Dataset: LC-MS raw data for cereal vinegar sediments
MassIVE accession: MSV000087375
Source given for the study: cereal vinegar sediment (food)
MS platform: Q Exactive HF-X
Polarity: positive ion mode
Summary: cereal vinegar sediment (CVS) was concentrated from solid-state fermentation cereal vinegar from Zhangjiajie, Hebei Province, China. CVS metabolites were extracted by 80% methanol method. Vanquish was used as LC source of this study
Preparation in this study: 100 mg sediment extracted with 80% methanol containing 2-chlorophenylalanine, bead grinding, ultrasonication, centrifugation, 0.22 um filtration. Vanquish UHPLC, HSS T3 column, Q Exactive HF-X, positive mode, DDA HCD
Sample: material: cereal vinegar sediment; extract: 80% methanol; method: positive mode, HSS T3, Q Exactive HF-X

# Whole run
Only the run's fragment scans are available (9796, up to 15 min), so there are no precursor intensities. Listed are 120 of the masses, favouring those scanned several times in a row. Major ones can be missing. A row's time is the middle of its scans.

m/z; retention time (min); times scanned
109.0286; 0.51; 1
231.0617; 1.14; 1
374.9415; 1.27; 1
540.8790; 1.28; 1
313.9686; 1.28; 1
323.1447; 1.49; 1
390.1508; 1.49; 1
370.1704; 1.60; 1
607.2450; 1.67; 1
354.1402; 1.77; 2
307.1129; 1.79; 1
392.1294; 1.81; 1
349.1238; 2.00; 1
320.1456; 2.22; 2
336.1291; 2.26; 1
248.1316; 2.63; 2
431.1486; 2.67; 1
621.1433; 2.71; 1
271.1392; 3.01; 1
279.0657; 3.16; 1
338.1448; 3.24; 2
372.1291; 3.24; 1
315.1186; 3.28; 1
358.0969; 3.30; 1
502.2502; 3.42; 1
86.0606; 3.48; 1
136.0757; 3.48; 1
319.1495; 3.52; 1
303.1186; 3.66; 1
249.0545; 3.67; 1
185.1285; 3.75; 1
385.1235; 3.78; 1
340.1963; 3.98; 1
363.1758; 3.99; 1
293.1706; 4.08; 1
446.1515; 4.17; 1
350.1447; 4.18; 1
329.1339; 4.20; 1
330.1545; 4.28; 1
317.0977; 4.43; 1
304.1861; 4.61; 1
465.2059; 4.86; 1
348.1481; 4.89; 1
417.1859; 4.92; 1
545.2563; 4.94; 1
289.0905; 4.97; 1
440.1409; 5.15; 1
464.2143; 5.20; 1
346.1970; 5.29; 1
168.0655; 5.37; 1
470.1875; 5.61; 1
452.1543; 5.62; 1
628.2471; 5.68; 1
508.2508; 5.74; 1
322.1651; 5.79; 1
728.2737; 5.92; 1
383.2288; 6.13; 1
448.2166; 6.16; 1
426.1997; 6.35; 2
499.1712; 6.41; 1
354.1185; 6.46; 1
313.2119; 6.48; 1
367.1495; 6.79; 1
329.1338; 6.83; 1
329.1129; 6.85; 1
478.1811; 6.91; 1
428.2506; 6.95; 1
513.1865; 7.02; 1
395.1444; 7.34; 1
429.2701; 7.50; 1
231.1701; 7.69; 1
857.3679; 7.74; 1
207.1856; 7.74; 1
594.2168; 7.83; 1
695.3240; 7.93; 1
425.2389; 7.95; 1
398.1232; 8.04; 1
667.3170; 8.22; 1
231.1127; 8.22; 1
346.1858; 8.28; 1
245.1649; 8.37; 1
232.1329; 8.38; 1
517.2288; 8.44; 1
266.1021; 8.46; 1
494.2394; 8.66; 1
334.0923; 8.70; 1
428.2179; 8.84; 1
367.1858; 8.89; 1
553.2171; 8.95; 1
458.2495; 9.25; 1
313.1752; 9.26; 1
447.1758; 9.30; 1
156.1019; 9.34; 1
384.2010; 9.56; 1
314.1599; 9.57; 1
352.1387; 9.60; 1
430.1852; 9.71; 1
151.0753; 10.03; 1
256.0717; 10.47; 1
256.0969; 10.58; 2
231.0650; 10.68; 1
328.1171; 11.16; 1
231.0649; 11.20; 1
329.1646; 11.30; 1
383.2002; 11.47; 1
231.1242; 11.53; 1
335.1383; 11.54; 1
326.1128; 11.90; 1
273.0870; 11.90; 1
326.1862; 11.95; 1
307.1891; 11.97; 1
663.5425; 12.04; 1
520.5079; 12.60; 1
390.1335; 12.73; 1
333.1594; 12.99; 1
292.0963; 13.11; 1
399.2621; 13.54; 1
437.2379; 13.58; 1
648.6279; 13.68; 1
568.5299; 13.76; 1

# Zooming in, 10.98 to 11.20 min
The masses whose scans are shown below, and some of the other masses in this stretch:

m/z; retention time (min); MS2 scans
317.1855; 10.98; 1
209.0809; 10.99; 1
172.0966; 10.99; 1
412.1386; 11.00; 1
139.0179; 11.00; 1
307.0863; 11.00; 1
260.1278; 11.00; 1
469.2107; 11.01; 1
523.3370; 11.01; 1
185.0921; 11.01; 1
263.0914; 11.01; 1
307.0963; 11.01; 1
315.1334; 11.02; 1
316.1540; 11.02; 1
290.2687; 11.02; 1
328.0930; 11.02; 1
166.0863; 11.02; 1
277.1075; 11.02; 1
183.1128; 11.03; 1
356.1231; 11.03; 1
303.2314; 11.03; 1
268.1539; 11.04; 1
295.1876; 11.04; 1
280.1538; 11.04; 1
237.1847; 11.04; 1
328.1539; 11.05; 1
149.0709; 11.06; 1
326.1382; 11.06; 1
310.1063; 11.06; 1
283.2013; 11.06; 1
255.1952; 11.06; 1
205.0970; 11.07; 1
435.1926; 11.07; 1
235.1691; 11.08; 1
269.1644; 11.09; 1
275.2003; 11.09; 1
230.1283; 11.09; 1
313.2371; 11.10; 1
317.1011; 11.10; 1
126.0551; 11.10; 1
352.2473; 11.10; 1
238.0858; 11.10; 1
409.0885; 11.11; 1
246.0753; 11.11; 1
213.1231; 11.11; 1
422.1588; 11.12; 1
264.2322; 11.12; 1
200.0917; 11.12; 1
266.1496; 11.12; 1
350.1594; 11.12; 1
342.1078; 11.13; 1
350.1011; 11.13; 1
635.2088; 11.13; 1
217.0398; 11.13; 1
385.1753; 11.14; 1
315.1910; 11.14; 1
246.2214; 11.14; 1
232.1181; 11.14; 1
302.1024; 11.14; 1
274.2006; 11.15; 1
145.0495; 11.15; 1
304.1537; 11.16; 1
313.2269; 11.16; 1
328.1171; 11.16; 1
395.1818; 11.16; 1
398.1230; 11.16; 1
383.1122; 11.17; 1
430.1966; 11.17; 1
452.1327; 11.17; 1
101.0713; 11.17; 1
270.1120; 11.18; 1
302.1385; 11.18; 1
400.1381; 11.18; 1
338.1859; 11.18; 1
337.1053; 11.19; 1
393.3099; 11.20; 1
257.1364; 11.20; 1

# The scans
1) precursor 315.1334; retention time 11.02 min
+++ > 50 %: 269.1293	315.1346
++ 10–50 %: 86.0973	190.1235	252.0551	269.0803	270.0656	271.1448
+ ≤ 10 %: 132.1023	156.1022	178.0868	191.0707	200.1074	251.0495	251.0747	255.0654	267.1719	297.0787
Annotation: Probably not a sample metabolite as such: calcium adduct ion, CaC11H23N4O4+. Estimated probability 0.56.

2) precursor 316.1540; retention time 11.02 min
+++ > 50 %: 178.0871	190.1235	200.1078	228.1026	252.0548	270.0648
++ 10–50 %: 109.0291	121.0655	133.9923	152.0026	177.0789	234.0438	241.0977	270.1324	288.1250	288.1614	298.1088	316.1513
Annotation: Ion C18H22NO4+, likely [M+H]+ of C18H21NO4; structure open. Estimated probability 0.72.
Fragment ions:
m/z 109.0291 C6H5O2+
m/z 121.0655 C8H9O+ (C10H13NO3 lost)
m/z 177.0789 C10H11NO2+•
m/z 178.0871 C10H12NO2+ (C8H10O2 lost)
m/z 190.1235 C12H16NO+ (C6H6O3 lost)
m/z 200.1078 C13H14NO+ (C5H8O3 lost)
m/z 228.1026 C14H14NO2+ (C4H8O2 lost)
m/z 288.1250 C16H18NO4+ (C2H4 lost)
m/z 288.1614 C17H22NO3+ (CO lost)

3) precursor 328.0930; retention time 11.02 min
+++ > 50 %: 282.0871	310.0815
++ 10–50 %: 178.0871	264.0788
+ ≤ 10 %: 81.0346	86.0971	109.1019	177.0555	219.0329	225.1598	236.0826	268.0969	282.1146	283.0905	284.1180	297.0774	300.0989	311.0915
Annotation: Precursor loses CH2O2 + H2O to 264.0788. By mass alone: 86.0971 C5H12N+.

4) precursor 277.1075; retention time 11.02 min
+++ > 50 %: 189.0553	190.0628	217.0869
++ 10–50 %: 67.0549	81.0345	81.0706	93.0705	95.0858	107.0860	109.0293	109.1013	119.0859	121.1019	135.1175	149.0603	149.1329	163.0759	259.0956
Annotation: Ion C15H17O5+, likely [M+H]+ of C15H16O5; structure open. Estimated probability 0.94.
Fragment ions:
m/z 67.0549 C5H7+
m/z 81.0345 C5H5O+ (C10H12O4 lost)
m/z 81.0706 C6H9+ (C9H8O5 lost)
m/z 93.0705 C7H9+ (C8H8O5 lost)
m/z 95.0858 C7H11+ (C8H6O5 lost)
m/z 107.0860 C8H11+ (C7H6O5 lost)
m/z 109.0293 C6H5O2+ (C9H12O3 lost)
m/z 109.1013 C8H13+ (C7H4O5 lost)
m/z 119.0859 C9H11+ (C6H6O5 lost)
m/z 121.1019 C9H13+ (C6H4O5 lost)
m/z 149.0603 C9H9O2+ (C6H8O3 lost)
m/z 163.0759 C10H11O2+ (C5H6O3 lost)
m/z 189.0553 C11H9O3+ (C4H8O2 lost)
m/z 190.0628 C11H10O3+•
m/z 217.0869 C13H13O3+ (C2H4O2 lost)

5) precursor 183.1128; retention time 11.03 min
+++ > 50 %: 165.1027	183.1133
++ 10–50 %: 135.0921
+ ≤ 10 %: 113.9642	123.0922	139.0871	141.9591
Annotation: Composition C9H15N2O2+; not identified further. Estimated probability 0.99.
Fragment ions:
m/z 123.0922 C7H11N2+ (C2H4O2 lost)
m/z 135.0921 C8H11N2+ (CH4O2 lost)
m/z 139.0871 C7H11N2O+ (C2H4O lost)
m/z 165.1027 C9H13N2O+ (H2O lost)
m/z 183.1133 precursor

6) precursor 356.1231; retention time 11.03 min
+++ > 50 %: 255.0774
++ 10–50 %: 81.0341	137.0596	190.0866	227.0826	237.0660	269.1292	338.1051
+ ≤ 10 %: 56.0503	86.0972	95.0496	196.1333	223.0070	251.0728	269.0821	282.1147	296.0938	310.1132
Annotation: Precursor loses C5H7NO3 to 227.0826. By mass alone: 95.0496 C6H7O+, 86.0972 C5H12N+, 81.0341 C5H5O+, 56.0503 C3H6N+. Candidate ion formulas, none certain: C16H20F2N3O2S+ 0.27.

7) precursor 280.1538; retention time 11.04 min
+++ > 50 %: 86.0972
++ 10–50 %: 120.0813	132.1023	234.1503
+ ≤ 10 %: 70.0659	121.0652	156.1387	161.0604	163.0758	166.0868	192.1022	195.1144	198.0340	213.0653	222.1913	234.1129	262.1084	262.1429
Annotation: Composition C15H22NO4+; not identified further. Estimated probability 1.00. Likely class: Carboxylic acids and derivatives.
Fragment ions:
m/z 86.0972 C5H12N+ (C10H10O4 lost)
m/z 120.0813 C8H10N+ (C7H12O4 lost)
m/z 121.0652 C8H9O+ (C7H13NO3 lost)
m/z 132.1023 C6H14NO2+ (C9H8O2 lost)
m/z 156.1387 C9H18NO+ (C6H4O3 lost)
m/z 163.0758 C10H11O2+ (C5H11NO2 lost)
m/z 166.0868 C9H12NO2+ (C6H10O2 lost)
m/z 234.1129 C13H16NO3+ (C2H6O lost)
m/z 234.1503 C14H20NO2+ (CH2O2 lost)

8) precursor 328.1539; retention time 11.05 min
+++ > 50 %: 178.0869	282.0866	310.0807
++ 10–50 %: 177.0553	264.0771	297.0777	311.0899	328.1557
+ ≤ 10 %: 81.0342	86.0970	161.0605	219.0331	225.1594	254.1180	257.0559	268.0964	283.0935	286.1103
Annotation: Best ion formula, uncertain: C19H22NO4+.

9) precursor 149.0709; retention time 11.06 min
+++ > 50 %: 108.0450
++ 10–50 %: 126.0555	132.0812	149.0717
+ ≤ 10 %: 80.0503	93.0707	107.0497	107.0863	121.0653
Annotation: Composition C8H9N2O+; not identified further. Estimated probability 1.00.
Fragment ions:
m/z 93.0707 C7H9+ (CN2O lost)
m/z 108.0450 C6H6NO+ (C2H3N lost)
m/z 149.0717 precursor

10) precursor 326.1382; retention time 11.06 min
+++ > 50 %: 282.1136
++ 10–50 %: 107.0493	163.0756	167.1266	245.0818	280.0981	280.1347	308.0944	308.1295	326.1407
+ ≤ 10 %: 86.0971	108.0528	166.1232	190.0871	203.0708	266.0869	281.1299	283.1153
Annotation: Formula only (level 4): C19H19NO4, [M+H]+.
Fragment ions:
m/z 86.0971 C5H12N+
m/z 107.0493 C7H7O+
m/z 163.0756 C10H11O2+ (C9H9NO2 lost)
m/z 190.0871 C11H12NO2+ (C8H8O2 lost)
m/z 203.0708 C12H11O3+ (C7H9NO lost)
m/z 245.0818 C14H13O4+ (C5H7N lost)
m/z 280.0981 C17H14NO3+ (C2H6O lost)
m/z 280.1347 C18H18NO2+ (CH2O2 lost)
m/z 282.1136 C17H16NO3+ (C2H4O lost)
m/z 308.1295 C19H18NO3+ (H2O lost)
m/z 326.1407 precursor

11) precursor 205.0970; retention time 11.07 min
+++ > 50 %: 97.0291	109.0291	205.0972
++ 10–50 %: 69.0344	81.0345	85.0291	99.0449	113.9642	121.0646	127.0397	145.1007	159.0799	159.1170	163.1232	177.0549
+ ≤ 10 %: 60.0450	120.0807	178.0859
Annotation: Precursor loses HCN to 178.0859. Candidate ion formulas, none certain: C11H13N2O2+ 0.79. If right, neutral C11H12N2O2, [M+H]+. If C11H13N2O2+: fragment formulas: 121.0646 C8H9O+, 120.0807 C8H10N+, 109.0291 C6H5O2+, 99.0449 C5H7O2+, 97.0291 C5H5O2+, 85.0291 C4H5O2+, 81.0345 C5H5O+, 69.0344 C4H5O+, 60.0450 C2H6NO+.

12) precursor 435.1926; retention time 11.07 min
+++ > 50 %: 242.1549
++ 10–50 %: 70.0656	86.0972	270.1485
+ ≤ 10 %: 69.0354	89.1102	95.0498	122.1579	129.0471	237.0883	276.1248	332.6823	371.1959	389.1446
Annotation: By mass alone: 95.0498 C6H7O+, 86.0972 C5H12N+, 70.0656 C4H8N+.

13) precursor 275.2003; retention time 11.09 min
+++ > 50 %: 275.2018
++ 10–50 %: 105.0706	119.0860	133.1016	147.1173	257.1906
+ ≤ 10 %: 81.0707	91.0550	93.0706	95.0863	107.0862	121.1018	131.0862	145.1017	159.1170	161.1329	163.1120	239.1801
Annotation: Composition C18H27O2+; not identified further. Estimated probability 1.00. Likely class: Fatty Acyls.
Fragment ions:
m/z 81.0707 C6H9+ (C12H18O2 lost)
m/z 91.0550 C7H7+ (C11H20O2 lost)
m/z 93.0706 C7H9+ (C11H18O2 lost)
m/z 95.0863 C7H11+ (C11H16O2 lost)
m/z 105.0706 C8H9+ (C10H18O2 lost)
m/z 107.0862 C8H11+ (C10H16O2 lost)
m/z 119.0860 C9H11+ (C9H16O2 lost)
m/z 121.1018 C9H13+ (C9H14O2 lost)
m/z 131.0862 C10H11+ (C8H16O2 lost)
m/z 133.1016 C10H13+ (C8H14O2 lost)
m/z 145.1017 C11H13+ (C7H14O2 lost)
m/z 147.1173 C11H15+ (C7H12O2 lost)
m/z 159.1170 C12H15+ (C6H12O2 lost)
m/z 161.1329 C12H17+ (C6H10O2 lost)
m/z 163.1120 C11H15O+ (C7H12O lost)
m/z 239.1801 C18H23+ (2 H2O lost)
m/z 257.1906 C18H25O+ (H2O lost)
m/z 275.2018 precursor

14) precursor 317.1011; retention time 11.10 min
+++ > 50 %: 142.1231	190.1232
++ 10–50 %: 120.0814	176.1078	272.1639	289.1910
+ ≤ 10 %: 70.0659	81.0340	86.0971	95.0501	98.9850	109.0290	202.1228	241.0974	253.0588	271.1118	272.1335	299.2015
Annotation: By mass alone: 142.1231 C8H16NO+, 120.0814 C8H10N+, 109.0290 C6H5O2+, 95.0501 C6H7O+, 86.0971 C5H12N+.

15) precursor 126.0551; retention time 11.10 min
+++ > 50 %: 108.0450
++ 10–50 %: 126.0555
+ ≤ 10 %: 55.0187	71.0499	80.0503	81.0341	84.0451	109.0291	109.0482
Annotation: Composition C6H8NO2+; not identified further. Estimated probability 1.00.
Fragment ions:
m/z 80.0503 C5H6N+ (CH2O2 lost)
m/z 108.0450 C6H6NO+ (H2O lost)
m/z 126.0555 precursor

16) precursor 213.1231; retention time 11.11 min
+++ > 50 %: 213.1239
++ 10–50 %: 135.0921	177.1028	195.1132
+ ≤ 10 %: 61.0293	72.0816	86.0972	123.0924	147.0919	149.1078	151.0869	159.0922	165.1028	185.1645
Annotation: Ion C10H17N2O3+, likely [M+H]+ of C10H16N2O3; structure open. Estimated probability 0.99. Likely class: Diazines.
Chance of each structure for C10H16N2O3 [M+H]+:
Cc1cnc(C)c(CC(O)C(O)CO)n1 (in silico), p=8%
4-(5,6-dimethylpyrazin-2-yl)butane-1,2,3-triol, Cc1ncc(CC(O)C(O)CO)nc1C, p=7%
Cc1cnc(CC(O)C(O)CO)c(C)n1 (in silico), p=4%
other, p=81%
Fragment ions:
m/z 61.0293 C2H5O2+ (C8H12N2O lost)
m/z 135.0921 C8H11N2+ (C2H6O3 lost)
m/z 149.1078 C9H13N2+ (CH2O2 + H2O lost)
m/z 151.0869 C8H11N2O+ (C2H6O2 lost)
m/z 165.1028 C9H13N2O+ (CH4O2 lost)
m/z 177.1028 C10H13N2O+ (2 H2O lost)
m/z 195.1132 C10H15N2O2+ (H2O lost)
m/z 213.1239 precursor

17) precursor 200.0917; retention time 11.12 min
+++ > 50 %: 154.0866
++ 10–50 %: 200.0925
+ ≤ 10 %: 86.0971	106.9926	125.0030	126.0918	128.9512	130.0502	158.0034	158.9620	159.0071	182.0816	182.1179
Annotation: Composition C9H14NO4+; not identified further. Estimated probability 0.99. Likely class: Carboxylic acids and derivatives.
Fragment ions:
m/z 126.0918 C7H12NO+ (C2H2O3 lost)
m/z 154.0866 C8H12NO2+ (CH2O2 lost)
m/z 200.0925 precursor

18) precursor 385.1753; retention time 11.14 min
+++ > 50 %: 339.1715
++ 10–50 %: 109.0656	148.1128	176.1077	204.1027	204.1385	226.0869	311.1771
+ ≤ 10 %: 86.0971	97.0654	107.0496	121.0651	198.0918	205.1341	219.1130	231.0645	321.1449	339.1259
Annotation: Ion C21H25N2O5+, likely [M+H]+ of C21H24N2O5; structure open. Estimated probability 0.83.
Fragment ions:
m/z 86.0971 C5H12N+
m/z 97.0654 C6H9O+
m/z 107.0496 C7H7O+
m/z 109.0656 C7H9O+
m/z 121.0651 C8H9O+
m/z 148.1128 C10H14N+
m/z 176.1077 C11H14NO+
m/z 198.0918 C13H12NO+ (C8H13NO4 lost)
m/z 204.1027 C12H14NO2+ (C9H11NO3 lost)
m/z 204.1385 C13H18NO+ (C8H7NO4 lost)
m/z 205.1341 C12H17N2O+ (C9H8O4 lost)
m/z 219.1130 C12H15N2O2+ (C9H10O3 lost)
m/z 226.0869 C14H12NO2+ (C7H13NO3 lost)
m/z 311.1771 C19H23N2O2+ (C2H2O3 lost)
m/z 321.1449 C16H21N2O5+ (C5H4 lost)
m/z 339.1715 C20H23N2O3+ (CH2O2 lost)

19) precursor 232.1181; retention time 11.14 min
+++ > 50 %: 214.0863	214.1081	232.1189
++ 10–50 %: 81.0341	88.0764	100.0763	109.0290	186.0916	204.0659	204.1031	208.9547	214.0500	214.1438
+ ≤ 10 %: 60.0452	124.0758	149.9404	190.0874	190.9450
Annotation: Best ion formula, uncertain: C10H18NO5+. A better scan would help confirm this.

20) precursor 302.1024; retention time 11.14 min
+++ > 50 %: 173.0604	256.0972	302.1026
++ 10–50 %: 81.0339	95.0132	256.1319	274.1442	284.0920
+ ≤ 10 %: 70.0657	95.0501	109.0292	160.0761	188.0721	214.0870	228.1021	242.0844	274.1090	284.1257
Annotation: Best ion formula, uncertain: C16H16NO5+. This ion alone may not settle the call. Estimated probability 0.54.
Fragment ions:
m/z 70.0657 C4H8N+
m/z 81.0339 C5H5O+
m/z 95.0132 C5H3O2+
m/z 95.0501 C6H7O+
m/z 109.0292 C6H5O2+ (C10H11NO3 lost)
m/z 160.0761 C10H10NO+ (C6H6O4 lost)
m/z 173.0604 C11H9O2+ (C5H7NO3 lost)
m/z 188.0721 C11H10NO2+ (C5H6O3 lost)
m/z 214.0870 C13H12NO2+ (C3H4O3 lost)
m/z 228.1021 C14H14NO2+ (C2H2O3 lost)
m/z 256.0972 C15H14NO3+ (CH2O2 lost)
m/z 274.1090 C15H16NO4+ (CO lost)
m/z 284.0920 C16H14NO4+ (H2O lost)
m/z 302.1026 precursor

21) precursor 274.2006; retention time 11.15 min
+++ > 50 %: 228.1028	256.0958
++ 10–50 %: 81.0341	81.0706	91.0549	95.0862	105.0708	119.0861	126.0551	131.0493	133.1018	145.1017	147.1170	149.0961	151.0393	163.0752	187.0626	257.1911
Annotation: By mass alone: 95.0862 C7H11+, 81.0706 C6H9+.

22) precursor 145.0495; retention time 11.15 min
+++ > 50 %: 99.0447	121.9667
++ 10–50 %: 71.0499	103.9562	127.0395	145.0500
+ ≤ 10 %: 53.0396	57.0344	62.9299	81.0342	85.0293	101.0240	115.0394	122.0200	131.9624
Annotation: Composition C6H9O4+; not identified further. Estimated probability 0.99.
Fragment ions:
m/z 57.0344 C3H5O+ (C3H4O3 lost)
m/z 71.0499 C4H7O+ (C2H2O3 lost)
m/z 81.0342 C5H5O+ (CH2O2 + H2O lost)
m/z 85.0293 C4H5O2+ (C2H4O2 lost)
m/z 99.0447 C5H7O2+ (CH2O2 lost)
m/z 127.0395 C6H7O3+ (H2O lost)
m/z 145.0500 precursor

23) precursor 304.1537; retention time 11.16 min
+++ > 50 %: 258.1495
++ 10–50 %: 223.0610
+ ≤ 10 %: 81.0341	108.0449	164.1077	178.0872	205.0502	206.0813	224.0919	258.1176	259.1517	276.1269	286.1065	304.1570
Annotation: Best ion formula, uncertain: C17H22NO4+. Estimated probability 0.63.
Fragment ions:
m/z 178.0872 C10H12NO2+ (C7H10O2 lost)
m/z 206.0813 C11H12NO3+ (C6H10O lost)
m/z 224.0919 C11H14NO4+ (C6H8 lost)
m/z 258.1495 C16H20NO2+ (CH2O2 lost)
m/z 304.1570 precursor

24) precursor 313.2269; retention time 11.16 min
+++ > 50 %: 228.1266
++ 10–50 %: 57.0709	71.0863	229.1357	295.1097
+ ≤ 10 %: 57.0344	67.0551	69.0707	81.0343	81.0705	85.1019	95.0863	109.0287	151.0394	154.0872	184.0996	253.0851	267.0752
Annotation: By mass alone: 109.0287 C6H5O2+, 95.0863 C7H11+, 85.1019 C6H13+, 81.0705 C6H9+, 81.0343 C5H5O+, 71.0863 C5H11+, 69.0707 C5H9+, 67.0551 C5H7+. Candidate ion formulas, none certain: C20H29N2O+ 0.39.

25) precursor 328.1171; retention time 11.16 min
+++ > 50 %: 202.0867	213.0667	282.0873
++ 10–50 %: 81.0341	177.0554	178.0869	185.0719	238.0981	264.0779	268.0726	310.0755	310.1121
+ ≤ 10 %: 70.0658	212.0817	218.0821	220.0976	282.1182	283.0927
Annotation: By mass alone: 81.0341 C5H5O+, 70.0658 C4H8N+.

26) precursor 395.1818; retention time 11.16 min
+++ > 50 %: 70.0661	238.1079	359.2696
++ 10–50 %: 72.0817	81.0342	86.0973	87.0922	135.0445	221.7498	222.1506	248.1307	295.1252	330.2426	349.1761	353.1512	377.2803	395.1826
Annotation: By mass alone: 87.0922 C4H11N2+, 86.0973 C5H12N+, 81.0342 C5H5O+, 72.0817 C4H10N+, 70.0661 C4H8N+. Commonly read as 86.0973 (leucine or isoleucine immonium), 70.0661 (proline immonium), though other structures fit.

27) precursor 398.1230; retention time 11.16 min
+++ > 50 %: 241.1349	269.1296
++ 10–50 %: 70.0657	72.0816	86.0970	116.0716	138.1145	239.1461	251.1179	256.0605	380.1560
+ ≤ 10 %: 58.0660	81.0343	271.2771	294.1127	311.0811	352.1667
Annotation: By mass alone: 116.0716 C5H10NO2+, 86.0970 C5H12N+, 81.0343 C5H5O+, 72.0816 C4H10N+, 70.0657 C4H8N+, 58.0660 C3H8N+.

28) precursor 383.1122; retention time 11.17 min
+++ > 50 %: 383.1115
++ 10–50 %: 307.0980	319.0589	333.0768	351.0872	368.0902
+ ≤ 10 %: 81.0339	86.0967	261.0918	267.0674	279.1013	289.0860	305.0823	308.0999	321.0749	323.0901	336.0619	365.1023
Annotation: Precursor loses H2O to 365.1023, CH4O to 351.0872. By mass alone: 86.0967 C5H12N+, 81.0339 C5H5O+. Commonly read as 86.0967 (leucine or isoleucine immonium), though other structures fit.

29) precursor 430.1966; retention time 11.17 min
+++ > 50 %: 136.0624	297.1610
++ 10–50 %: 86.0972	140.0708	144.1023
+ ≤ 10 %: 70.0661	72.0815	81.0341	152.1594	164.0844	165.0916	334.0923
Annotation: By mass alone: 144.1023 C7H14NO2+, 136.0624 C5H6N5+, 86.0972 C5H12N+, 81.0341 C5H5O+, 72.0815 C4H10N+. Commonly read as 136.0624 (protonated adenine), 86.0972 (leucine or isoleucine immonium), though other structures fit.

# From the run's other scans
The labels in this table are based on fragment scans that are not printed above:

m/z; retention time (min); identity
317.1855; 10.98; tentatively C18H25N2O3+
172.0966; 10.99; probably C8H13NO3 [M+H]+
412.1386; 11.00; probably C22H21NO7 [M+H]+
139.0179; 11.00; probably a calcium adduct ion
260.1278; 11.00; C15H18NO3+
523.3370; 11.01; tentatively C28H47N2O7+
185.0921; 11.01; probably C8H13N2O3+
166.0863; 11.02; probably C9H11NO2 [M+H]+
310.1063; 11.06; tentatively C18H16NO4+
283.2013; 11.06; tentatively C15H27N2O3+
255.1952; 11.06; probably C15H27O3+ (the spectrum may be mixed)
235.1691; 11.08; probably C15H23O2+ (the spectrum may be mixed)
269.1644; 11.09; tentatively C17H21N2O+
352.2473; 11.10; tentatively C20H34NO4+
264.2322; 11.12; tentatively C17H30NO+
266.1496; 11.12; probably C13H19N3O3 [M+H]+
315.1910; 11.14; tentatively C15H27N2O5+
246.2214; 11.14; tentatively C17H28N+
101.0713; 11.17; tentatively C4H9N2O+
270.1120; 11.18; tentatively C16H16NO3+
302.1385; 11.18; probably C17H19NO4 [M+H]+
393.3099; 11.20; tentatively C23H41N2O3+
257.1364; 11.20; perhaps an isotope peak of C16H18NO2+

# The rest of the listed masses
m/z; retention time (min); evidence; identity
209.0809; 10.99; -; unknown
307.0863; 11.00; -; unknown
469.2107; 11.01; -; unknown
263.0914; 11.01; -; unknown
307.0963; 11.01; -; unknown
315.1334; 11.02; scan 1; probably a calcium adduct ion
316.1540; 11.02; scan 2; probably C18H21NO4 [M+H]+
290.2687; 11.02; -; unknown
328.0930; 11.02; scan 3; unknown
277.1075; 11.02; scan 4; probably C15H16O5 [M+H]+
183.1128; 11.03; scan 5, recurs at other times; C9H15N2O2+ (perhaps background, or a peak's tail)
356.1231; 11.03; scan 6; unknown
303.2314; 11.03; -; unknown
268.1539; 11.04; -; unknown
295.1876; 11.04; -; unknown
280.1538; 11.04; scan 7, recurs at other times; C15H22NO4+ (perhaps background, or a peak's tail)
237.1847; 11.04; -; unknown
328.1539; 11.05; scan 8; tentatively C19H22NO4+
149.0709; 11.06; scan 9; C8H9N2O+
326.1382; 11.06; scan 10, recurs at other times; probably C19H19NO4 [M+H]+ (perhaps background, or a peak's tail)
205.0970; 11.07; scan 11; unknown
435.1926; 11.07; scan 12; unknown
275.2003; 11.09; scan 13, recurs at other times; C18H27O2+ (perhaps background, or a peak's tail)
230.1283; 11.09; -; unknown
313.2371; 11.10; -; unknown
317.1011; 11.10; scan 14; unknown
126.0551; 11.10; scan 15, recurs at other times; C6H8NO2+ (perhaps background, or a peak's tail)
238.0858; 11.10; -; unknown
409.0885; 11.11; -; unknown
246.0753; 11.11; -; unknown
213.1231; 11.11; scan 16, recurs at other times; probably C10H16N2O3 [M+H]+ (perhaps background, or a peak's tail)
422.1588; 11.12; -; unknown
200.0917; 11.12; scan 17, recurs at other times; C9H14NO4+ (perhaps background, or a peak's tail)
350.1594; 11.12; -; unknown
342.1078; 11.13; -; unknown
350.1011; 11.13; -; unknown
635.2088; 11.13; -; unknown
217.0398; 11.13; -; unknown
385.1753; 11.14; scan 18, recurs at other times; probably C21H24N2O5 [M+H]+ (perhaps background, or a peak's tail)
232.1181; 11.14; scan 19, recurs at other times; tentatively C10H18NO5+ (perhaps background, or a peak's tail)
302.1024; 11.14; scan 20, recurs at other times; tentatively C16H16NO5+ (perhaps background, or a peak's tail)
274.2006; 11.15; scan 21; unknown
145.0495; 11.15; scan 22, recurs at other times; C6H9O4+ (perhaps background, or a peak's tail)
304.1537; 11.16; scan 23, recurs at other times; tentatively C17H22NO4+ (perhaps background, or a peak's tail)
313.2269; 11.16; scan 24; unknown
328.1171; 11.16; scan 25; unknown
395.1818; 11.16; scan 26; unknown
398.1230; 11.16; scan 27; unknown
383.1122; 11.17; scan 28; unknown
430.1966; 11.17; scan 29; unknown
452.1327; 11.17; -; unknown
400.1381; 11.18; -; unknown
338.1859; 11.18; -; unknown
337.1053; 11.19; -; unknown